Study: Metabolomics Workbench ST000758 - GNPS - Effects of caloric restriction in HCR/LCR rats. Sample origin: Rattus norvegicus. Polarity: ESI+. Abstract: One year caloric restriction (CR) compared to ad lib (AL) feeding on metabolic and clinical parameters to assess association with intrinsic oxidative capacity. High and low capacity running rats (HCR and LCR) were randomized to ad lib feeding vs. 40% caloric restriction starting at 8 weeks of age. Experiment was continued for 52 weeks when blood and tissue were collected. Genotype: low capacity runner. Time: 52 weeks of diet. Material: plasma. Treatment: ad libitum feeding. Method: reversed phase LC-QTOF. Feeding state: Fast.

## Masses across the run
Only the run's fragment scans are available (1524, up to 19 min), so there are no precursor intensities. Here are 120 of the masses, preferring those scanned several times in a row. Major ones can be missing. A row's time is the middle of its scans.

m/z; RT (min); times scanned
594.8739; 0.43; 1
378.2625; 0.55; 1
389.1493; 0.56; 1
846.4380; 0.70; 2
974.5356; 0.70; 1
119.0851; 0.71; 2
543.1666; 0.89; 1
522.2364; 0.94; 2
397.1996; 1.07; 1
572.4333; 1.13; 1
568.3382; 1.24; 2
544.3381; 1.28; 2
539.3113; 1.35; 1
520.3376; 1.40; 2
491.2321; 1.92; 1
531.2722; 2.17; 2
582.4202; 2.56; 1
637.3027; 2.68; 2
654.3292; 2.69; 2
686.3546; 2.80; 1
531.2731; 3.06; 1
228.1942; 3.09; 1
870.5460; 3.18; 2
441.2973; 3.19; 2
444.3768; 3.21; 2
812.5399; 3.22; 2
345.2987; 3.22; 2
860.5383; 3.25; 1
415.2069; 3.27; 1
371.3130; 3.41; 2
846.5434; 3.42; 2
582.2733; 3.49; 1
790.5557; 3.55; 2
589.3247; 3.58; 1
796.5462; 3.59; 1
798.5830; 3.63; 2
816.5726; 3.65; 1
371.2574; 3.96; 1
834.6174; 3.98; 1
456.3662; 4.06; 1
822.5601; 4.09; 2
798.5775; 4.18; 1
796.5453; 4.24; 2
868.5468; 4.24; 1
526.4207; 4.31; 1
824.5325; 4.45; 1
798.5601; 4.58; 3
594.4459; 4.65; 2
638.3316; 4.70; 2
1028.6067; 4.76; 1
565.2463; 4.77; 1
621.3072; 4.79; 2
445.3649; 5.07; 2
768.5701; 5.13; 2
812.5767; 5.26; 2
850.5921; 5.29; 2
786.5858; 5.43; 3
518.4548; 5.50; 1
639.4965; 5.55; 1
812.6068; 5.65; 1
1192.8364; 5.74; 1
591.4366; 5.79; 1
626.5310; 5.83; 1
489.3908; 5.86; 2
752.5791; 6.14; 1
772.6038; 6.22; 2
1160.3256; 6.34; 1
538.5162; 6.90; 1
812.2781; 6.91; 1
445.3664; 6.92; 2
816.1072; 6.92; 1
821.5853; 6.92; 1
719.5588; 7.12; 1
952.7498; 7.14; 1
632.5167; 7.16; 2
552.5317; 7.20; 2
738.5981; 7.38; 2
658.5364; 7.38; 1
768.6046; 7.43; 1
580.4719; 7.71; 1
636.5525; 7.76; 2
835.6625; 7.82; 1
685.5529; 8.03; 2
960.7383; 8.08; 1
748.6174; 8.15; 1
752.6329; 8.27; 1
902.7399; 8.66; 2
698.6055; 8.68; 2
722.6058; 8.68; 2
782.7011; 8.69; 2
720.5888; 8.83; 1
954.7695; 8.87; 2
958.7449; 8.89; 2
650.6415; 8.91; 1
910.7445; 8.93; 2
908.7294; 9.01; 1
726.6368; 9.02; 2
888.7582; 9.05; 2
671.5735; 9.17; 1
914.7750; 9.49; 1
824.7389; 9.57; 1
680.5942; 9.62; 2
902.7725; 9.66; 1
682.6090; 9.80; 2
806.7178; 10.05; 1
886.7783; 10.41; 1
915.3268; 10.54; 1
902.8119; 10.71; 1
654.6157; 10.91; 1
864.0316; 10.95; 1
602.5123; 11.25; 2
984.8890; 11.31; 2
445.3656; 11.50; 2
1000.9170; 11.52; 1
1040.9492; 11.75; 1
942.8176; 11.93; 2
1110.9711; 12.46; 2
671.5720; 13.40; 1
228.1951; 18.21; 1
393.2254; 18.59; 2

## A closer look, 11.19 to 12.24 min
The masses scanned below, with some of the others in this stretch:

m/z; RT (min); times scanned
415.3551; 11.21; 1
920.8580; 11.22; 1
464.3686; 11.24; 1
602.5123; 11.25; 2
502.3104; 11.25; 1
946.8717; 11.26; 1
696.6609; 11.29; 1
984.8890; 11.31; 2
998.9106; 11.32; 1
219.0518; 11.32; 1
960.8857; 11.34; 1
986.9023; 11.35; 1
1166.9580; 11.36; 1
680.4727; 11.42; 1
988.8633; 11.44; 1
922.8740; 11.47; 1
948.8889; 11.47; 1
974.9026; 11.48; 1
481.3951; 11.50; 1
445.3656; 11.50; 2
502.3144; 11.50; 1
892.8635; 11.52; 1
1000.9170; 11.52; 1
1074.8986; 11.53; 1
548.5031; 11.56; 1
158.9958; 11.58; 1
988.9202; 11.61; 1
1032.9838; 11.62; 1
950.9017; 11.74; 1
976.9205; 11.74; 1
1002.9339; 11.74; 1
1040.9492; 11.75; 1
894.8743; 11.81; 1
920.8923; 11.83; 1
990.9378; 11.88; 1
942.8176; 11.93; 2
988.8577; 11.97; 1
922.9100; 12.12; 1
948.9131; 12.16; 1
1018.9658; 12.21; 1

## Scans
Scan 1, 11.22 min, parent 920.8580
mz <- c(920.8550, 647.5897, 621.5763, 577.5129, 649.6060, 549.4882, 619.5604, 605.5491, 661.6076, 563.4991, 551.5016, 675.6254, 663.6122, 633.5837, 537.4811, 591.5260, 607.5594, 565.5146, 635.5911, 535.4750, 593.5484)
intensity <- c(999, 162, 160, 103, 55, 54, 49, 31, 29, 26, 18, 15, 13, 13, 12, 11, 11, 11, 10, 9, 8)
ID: The ion is best explained as C58H114NO6+.
Peak formulas, by exact mass: 535.4750 C34H63O4+ | 549.4882 C35H65O4+ | 551.5016 C35H67O4+ | 593.5484 C38H73O4+ | 605.5491 C39H73O4+ | 633.5837 C41H77O4+ | 647.5897 C41H77NO4+• | 675.6254 C44H83O4+ | 920.8550 precursor

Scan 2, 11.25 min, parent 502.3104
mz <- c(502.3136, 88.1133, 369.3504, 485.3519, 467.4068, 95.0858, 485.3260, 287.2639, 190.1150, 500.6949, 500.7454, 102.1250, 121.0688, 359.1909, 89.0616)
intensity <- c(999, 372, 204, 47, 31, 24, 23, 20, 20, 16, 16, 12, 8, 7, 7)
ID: Fragments with one fitting formula: 95.0858 C7H11+, 88.1133 C5H14N+.

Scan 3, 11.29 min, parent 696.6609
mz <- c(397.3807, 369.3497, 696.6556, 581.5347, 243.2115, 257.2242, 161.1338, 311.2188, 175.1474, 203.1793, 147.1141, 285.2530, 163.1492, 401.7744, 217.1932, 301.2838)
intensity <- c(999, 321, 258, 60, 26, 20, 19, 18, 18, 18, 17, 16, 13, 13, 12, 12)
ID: [M+NH4]+ of C47H82O2: SE 29:1/18:1, CCCCCCCCC=CCCCCCCCC(=O)OC1CCC2(C)C(=CCC3C2CCC2(C)C(C(C)CCC(CC)C(C)C)CCC32)C1, or an isomer much like it. Likely class: Steroids and steroid derivatives.
Peak formulas, by exact mass: 369.3497 C27H45+ | 397.3807 C29H49+
Structure candidates for C47H82O2 [M+NH4]+, most likely first: 0.29 SE 29:1/18:1, CCCCCCCCC=CCCCCCCCC(=O)OC1CCC2(C)C(=CCC3C2CCC2(C)C(C(C)CCC(CC)C(C)C)CCC32)C1 | 0.71 none of these

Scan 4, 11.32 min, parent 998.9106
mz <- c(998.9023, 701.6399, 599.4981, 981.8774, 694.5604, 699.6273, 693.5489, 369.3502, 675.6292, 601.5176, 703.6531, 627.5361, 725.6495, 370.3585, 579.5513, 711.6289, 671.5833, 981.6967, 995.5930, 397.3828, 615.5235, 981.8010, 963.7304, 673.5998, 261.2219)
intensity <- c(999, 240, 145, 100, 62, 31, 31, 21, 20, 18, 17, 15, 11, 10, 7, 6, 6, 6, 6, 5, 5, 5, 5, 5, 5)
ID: triacylglycerol; TG 61:4; C64H116O6; [M+NH4]+.
Peak formulas, by exact mass: 369.3502 C27H45+ | 601.5176 C39H69O4+ | 627.5361 C41H71O4+ | 675.6292 C44H83O4+ | 699.6273 C46H83O4+ | 701.6399 C46H85O4+ | 725.6495 C48H85O4+ | 981.8774 C64H117O6+ loss of NH3 | 998.9023 precursor

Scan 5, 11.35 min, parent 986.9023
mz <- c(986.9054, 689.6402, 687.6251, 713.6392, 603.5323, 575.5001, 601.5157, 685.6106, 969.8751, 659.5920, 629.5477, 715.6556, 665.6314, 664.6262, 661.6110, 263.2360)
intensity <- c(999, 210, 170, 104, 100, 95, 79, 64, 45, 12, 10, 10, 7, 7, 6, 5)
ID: Composition C63H120NO6+; not identified further. Likely class: Glycerolipids.
Peak formulas, by exact mass: 575.5001 C37H67O4+ | 601.5157 C39H69O4+ | 603.5323 C39H71O4+ | 629.5477 C41H73O4+ | 685.6106 C45H81O4+ | 687.6251 C45H83O4+ | 689.6402 C45H85O4+ | 713.6392 C47H85O4+ | 715.6556 C47H87O4+ | 986.9054 precursor

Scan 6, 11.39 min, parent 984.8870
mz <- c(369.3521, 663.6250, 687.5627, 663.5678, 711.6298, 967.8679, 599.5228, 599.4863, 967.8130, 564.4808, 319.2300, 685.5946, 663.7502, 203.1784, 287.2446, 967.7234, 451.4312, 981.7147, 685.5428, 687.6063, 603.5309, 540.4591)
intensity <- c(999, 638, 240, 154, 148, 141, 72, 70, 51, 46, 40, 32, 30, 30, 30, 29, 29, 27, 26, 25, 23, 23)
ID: Likely formula C63H114O6 ([M+NH4]+, ion C63H118NO6+). Likely class: Glycerolipids.
Peak formulas, by exact mass: 369.3521 C27H45+ | 599.5228 C36H71O6+ | 663.6250 C43H83O4+ | 711.6298 C47H83O4+ | 967.8679 C63H115O6+ loss of NH3

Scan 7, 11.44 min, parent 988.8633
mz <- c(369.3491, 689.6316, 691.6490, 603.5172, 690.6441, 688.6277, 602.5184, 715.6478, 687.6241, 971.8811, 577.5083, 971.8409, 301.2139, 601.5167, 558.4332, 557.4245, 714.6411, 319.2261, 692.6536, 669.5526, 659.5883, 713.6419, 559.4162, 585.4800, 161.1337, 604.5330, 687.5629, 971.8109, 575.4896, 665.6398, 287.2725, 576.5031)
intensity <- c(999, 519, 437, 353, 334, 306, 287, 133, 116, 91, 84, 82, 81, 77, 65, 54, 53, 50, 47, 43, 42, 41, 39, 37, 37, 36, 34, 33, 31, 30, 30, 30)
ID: Ion formula probably C65H114NO5+.
Peak formulas, by exact mass: 319.2261 C20H31O3+ | 369.3491 C27H45+ | 601.5167 C39H69O4+ | 602.5184 C38H68NO4+ | 603.5172 C42H67O2+ | 687.6241 C45H83O4+ | 688.6277 C44H82NO4+ | 689.6316 C44H83NO4+• | 690.6441 C44H84NO4+ | 713.6419 C47H85O4+ | 714.6411 C46H84NO4+ | 715.6478 C46H85NO4+• | 971.8409 C65H111O5+ loss of NH3

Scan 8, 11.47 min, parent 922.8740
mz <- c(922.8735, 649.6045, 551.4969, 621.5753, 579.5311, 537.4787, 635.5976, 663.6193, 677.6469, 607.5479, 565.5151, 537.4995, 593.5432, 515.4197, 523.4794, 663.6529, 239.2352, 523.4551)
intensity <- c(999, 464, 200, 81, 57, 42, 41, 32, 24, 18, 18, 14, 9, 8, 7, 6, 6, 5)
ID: Composition C58H116NO6+; not identified further. Likely class: Glycerolipids.
Peak formulas, by exact mass: 579.5311 C37H71O4+ | 635.5976 C41H79O4+ | 677.6469 C44H85O4+ | 922.8735 precursor

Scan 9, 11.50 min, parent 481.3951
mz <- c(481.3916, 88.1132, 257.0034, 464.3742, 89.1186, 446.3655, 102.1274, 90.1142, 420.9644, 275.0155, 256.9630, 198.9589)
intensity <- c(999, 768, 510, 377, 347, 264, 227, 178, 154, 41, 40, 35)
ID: Fragments with one fitting formula: 102.1274 C6H16N+, 88.1132 C5H14N+.

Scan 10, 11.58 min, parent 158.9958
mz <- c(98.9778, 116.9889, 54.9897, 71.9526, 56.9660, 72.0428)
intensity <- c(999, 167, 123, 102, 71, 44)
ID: Reads as inorganic or metal-containing ion.

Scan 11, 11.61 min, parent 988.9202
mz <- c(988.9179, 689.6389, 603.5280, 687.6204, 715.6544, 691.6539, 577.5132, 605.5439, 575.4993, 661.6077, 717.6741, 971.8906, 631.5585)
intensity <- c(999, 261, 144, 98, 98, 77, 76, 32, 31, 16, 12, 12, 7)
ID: Formula only (level 4): ion C63H122NO6+; adduct uncertain.
Peak formulas, by exact mass: 575.4993 C37H67O4+ | 687.6204 C44H81NO4+• | 717.6741 C47H89O4+ | 988.9179 precursor

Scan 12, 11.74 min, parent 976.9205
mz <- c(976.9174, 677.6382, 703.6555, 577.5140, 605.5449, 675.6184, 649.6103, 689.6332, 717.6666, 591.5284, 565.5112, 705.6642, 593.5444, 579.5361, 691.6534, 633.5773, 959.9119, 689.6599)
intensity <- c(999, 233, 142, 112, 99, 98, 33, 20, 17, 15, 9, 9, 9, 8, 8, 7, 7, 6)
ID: The ion is best explained as C62H122NO6+.
Peak formulas, by exact mass: 649.6103 C42H81O4+ | 675.6184 C43H81NO4+• | 703.6555 C46H87O4+ | 976.9174 precursor

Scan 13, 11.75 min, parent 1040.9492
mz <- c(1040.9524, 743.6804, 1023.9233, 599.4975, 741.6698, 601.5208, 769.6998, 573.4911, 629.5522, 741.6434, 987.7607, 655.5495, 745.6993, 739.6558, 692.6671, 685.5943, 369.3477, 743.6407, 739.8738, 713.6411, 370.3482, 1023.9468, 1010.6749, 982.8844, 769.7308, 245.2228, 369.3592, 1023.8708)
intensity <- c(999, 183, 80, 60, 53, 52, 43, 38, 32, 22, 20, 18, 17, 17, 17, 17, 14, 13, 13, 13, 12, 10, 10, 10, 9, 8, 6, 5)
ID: Ion formula probably C67H126NO6+. Likely class: Glycerolipids.
Peak formulas, by exact mass: 370.3482 C26H44N+ | 573.4911 C37H65O4+ | 601.5208 C39H69O4+ | 629.5522 C41H73O4+ | 655.5495 C42H73NO4+• | 713.6411 C47H85O4+ | 739.6558 C49H87O4+ | 741.6434 C48H85O5+ | 743.6804 C48H89NO4+• | 769.6998 C50H91NO4+• | 769.7308 C48H97O6+ | 982.8844 C63H116NO6+ loss of C4H10 | 1040.9524 precursor

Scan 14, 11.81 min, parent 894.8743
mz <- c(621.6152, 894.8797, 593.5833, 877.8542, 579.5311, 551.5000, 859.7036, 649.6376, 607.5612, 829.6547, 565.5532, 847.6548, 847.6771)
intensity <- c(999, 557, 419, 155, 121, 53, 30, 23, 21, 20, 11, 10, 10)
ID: Ion formula probably C57H116NO5+.
Peak formulas, by exact mass: 593.5833 C39H77O3+ | 621.6152 C41H81O3+ | 877.8542 C57H113O5+ loss of NH3 | 894.8797 precursor

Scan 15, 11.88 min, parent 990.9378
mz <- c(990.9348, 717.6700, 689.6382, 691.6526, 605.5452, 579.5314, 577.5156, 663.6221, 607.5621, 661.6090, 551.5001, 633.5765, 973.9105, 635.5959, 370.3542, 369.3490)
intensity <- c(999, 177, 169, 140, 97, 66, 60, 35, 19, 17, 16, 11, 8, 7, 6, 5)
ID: Composition C63H124NO6+; not identified further.

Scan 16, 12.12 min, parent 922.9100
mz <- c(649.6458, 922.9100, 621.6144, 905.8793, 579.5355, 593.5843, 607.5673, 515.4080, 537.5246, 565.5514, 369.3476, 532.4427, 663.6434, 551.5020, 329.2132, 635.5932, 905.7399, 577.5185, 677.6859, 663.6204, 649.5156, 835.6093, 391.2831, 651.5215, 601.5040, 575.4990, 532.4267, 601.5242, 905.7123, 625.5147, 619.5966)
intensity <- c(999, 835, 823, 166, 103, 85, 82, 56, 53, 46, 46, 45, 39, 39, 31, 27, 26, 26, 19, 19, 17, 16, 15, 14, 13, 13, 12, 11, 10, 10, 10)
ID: Ion formula probably C59H120NO5+.
Peak formulas, by exact mass: 537.5246 C35H69O3+ | 565.5514 C37H73O3+ | 593.5843 C39H77O3+ | 621.6144 C41H81O3+ | 649.6458 C43H85O3+ | 922.9100 precursor

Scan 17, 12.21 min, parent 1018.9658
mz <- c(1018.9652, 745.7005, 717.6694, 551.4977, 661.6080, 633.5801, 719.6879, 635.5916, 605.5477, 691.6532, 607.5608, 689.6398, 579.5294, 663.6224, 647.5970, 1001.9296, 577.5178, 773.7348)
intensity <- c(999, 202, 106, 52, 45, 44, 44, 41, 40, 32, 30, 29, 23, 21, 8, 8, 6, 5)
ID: Lipid: TG 62:1 (C65H124O6, [M+NH4]+). Sum composition; the individual chains are not resolved.
Peak formulas, by exact mass: 605.5477 C39H73O4+ | 633.5801 C41H77O4+ | 647.5970 C42H79O4+ | 689.6398 C45H85O4+ | 719.6879 C47H91O4+ | 1018.9652 precursor

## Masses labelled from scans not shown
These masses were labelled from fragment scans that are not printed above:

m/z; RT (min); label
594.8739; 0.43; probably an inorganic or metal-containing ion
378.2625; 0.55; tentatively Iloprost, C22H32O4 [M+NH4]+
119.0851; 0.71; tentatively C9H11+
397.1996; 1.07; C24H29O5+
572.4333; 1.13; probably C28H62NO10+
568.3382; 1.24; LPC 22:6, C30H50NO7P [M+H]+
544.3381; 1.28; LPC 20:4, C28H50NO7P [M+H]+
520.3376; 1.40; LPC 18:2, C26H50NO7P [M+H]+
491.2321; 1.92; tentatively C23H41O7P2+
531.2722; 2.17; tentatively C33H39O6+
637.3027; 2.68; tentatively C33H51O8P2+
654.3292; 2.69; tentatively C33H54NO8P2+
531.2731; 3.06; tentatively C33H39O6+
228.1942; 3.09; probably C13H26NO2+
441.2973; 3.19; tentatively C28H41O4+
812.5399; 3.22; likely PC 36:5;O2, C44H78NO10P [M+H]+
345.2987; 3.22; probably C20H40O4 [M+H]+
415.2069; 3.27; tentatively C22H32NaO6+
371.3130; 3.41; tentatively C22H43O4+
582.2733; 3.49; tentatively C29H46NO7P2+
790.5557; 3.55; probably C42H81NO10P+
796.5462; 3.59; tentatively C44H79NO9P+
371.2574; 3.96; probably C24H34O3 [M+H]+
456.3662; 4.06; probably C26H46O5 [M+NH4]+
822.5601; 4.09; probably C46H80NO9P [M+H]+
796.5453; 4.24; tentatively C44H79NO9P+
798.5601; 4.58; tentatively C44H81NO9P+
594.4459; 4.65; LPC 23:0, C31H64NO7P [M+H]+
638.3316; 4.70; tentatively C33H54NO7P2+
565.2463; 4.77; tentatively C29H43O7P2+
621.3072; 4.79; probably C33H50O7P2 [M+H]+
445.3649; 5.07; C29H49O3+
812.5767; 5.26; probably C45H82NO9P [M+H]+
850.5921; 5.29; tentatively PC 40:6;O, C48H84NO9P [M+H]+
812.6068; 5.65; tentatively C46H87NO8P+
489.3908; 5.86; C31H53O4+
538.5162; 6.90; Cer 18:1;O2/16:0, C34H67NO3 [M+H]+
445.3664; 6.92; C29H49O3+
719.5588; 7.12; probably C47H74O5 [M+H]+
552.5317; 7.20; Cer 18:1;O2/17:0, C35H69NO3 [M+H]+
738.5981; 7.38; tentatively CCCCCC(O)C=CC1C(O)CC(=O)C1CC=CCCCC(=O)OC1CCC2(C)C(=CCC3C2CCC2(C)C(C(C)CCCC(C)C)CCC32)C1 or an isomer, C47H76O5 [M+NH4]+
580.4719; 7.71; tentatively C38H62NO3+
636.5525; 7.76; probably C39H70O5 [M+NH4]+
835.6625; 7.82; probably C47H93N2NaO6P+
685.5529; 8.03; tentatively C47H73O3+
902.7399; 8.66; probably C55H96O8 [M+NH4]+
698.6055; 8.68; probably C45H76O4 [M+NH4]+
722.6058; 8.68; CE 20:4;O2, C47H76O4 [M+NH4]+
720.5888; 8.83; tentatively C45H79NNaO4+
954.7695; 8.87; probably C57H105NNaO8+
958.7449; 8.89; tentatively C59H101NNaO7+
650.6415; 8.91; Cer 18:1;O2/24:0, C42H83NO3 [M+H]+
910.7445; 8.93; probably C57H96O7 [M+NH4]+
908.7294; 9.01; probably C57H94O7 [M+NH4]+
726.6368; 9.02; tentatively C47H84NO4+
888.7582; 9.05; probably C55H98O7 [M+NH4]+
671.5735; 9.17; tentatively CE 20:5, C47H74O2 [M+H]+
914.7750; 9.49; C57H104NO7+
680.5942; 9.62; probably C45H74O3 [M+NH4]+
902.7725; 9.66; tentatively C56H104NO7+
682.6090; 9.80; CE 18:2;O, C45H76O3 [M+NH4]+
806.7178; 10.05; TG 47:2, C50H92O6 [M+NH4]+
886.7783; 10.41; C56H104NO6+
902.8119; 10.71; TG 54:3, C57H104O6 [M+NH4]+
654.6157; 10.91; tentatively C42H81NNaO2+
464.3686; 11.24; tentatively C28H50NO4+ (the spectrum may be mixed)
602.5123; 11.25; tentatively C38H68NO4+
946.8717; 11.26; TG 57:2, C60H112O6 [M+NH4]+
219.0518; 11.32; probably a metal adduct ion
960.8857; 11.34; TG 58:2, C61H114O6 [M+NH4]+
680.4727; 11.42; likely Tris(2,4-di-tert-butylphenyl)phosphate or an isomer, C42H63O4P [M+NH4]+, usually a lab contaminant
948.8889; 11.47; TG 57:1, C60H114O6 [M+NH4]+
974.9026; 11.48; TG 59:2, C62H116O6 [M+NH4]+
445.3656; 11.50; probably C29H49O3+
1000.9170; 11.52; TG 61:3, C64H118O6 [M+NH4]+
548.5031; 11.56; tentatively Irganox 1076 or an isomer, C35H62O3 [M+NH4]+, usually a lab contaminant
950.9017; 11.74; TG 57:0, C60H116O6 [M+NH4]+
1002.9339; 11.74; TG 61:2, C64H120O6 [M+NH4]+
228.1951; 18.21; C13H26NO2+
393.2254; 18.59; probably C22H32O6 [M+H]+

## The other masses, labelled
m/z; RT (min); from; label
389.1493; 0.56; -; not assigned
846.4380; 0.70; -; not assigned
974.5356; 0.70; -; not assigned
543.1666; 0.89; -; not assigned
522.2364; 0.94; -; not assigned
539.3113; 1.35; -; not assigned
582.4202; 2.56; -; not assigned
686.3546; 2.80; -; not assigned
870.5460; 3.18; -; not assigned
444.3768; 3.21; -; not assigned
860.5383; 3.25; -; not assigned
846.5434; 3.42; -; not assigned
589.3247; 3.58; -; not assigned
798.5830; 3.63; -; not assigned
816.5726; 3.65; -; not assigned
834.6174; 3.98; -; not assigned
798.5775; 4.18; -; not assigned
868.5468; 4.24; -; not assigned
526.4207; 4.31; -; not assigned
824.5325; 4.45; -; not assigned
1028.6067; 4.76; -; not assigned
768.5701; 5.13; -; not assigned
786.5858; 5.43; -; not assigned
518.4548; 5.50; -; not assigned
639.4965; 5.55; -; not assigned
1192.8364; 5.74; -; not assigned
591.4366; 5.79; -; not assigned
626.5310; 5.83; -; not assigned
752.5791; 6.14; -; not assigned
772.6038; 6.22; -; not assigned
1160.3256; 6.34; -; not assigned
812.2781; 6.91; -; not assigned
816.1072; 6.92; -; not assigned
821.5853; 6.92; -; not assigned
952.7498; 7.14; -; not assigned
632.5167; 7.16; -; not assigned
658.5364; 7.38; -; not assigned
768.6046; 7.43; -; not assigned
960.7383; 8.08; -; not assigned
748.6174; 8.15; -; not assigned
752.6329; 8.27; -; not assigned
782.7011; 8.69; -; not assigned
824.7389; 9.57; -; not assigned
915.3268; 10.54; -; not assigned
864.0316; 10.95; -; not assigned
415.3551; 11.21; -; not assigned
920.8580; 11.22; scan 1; C58H114NO6+
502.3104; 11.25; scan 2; not assigned
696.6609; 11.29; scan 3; SE 29:1/18:1 or an isomer, C47H82O2 [M+NH4]+
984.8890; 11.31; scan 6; probably C63H114O6 [M+NH4]+
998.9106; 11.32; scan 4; TG 61:4, C64H116O6 [M+NH4]+
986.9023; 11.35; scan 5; C63H120NO6+
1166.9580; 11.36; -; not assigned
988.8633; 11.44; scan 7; tentatively C65H114NO5+
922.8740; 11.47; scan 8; C58H116NO6+
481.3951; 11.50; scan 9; not assigned
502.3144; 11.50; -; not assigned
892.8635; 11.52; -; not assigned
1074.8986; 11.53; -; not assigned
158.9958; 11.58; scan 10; probably an inorganic or metal-containing ion
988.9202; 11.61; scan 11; C63H122NO6+
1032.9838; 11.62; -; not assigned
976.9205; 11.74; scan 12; C62H122NO6+
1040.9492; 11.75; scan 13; tentatively C67H126NO6+
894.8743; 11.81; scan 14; tentatively C57H116NO5+
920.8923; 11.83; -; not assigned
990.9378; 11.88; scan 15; probably C63H124NO6+
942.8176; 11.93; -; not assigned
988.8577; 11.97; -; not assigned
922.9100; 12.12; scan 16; tentatively C59H120NO5+
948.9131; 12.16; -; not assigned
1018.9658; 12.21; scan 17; TG 62:1, C65H124O6 [M+NH4]+
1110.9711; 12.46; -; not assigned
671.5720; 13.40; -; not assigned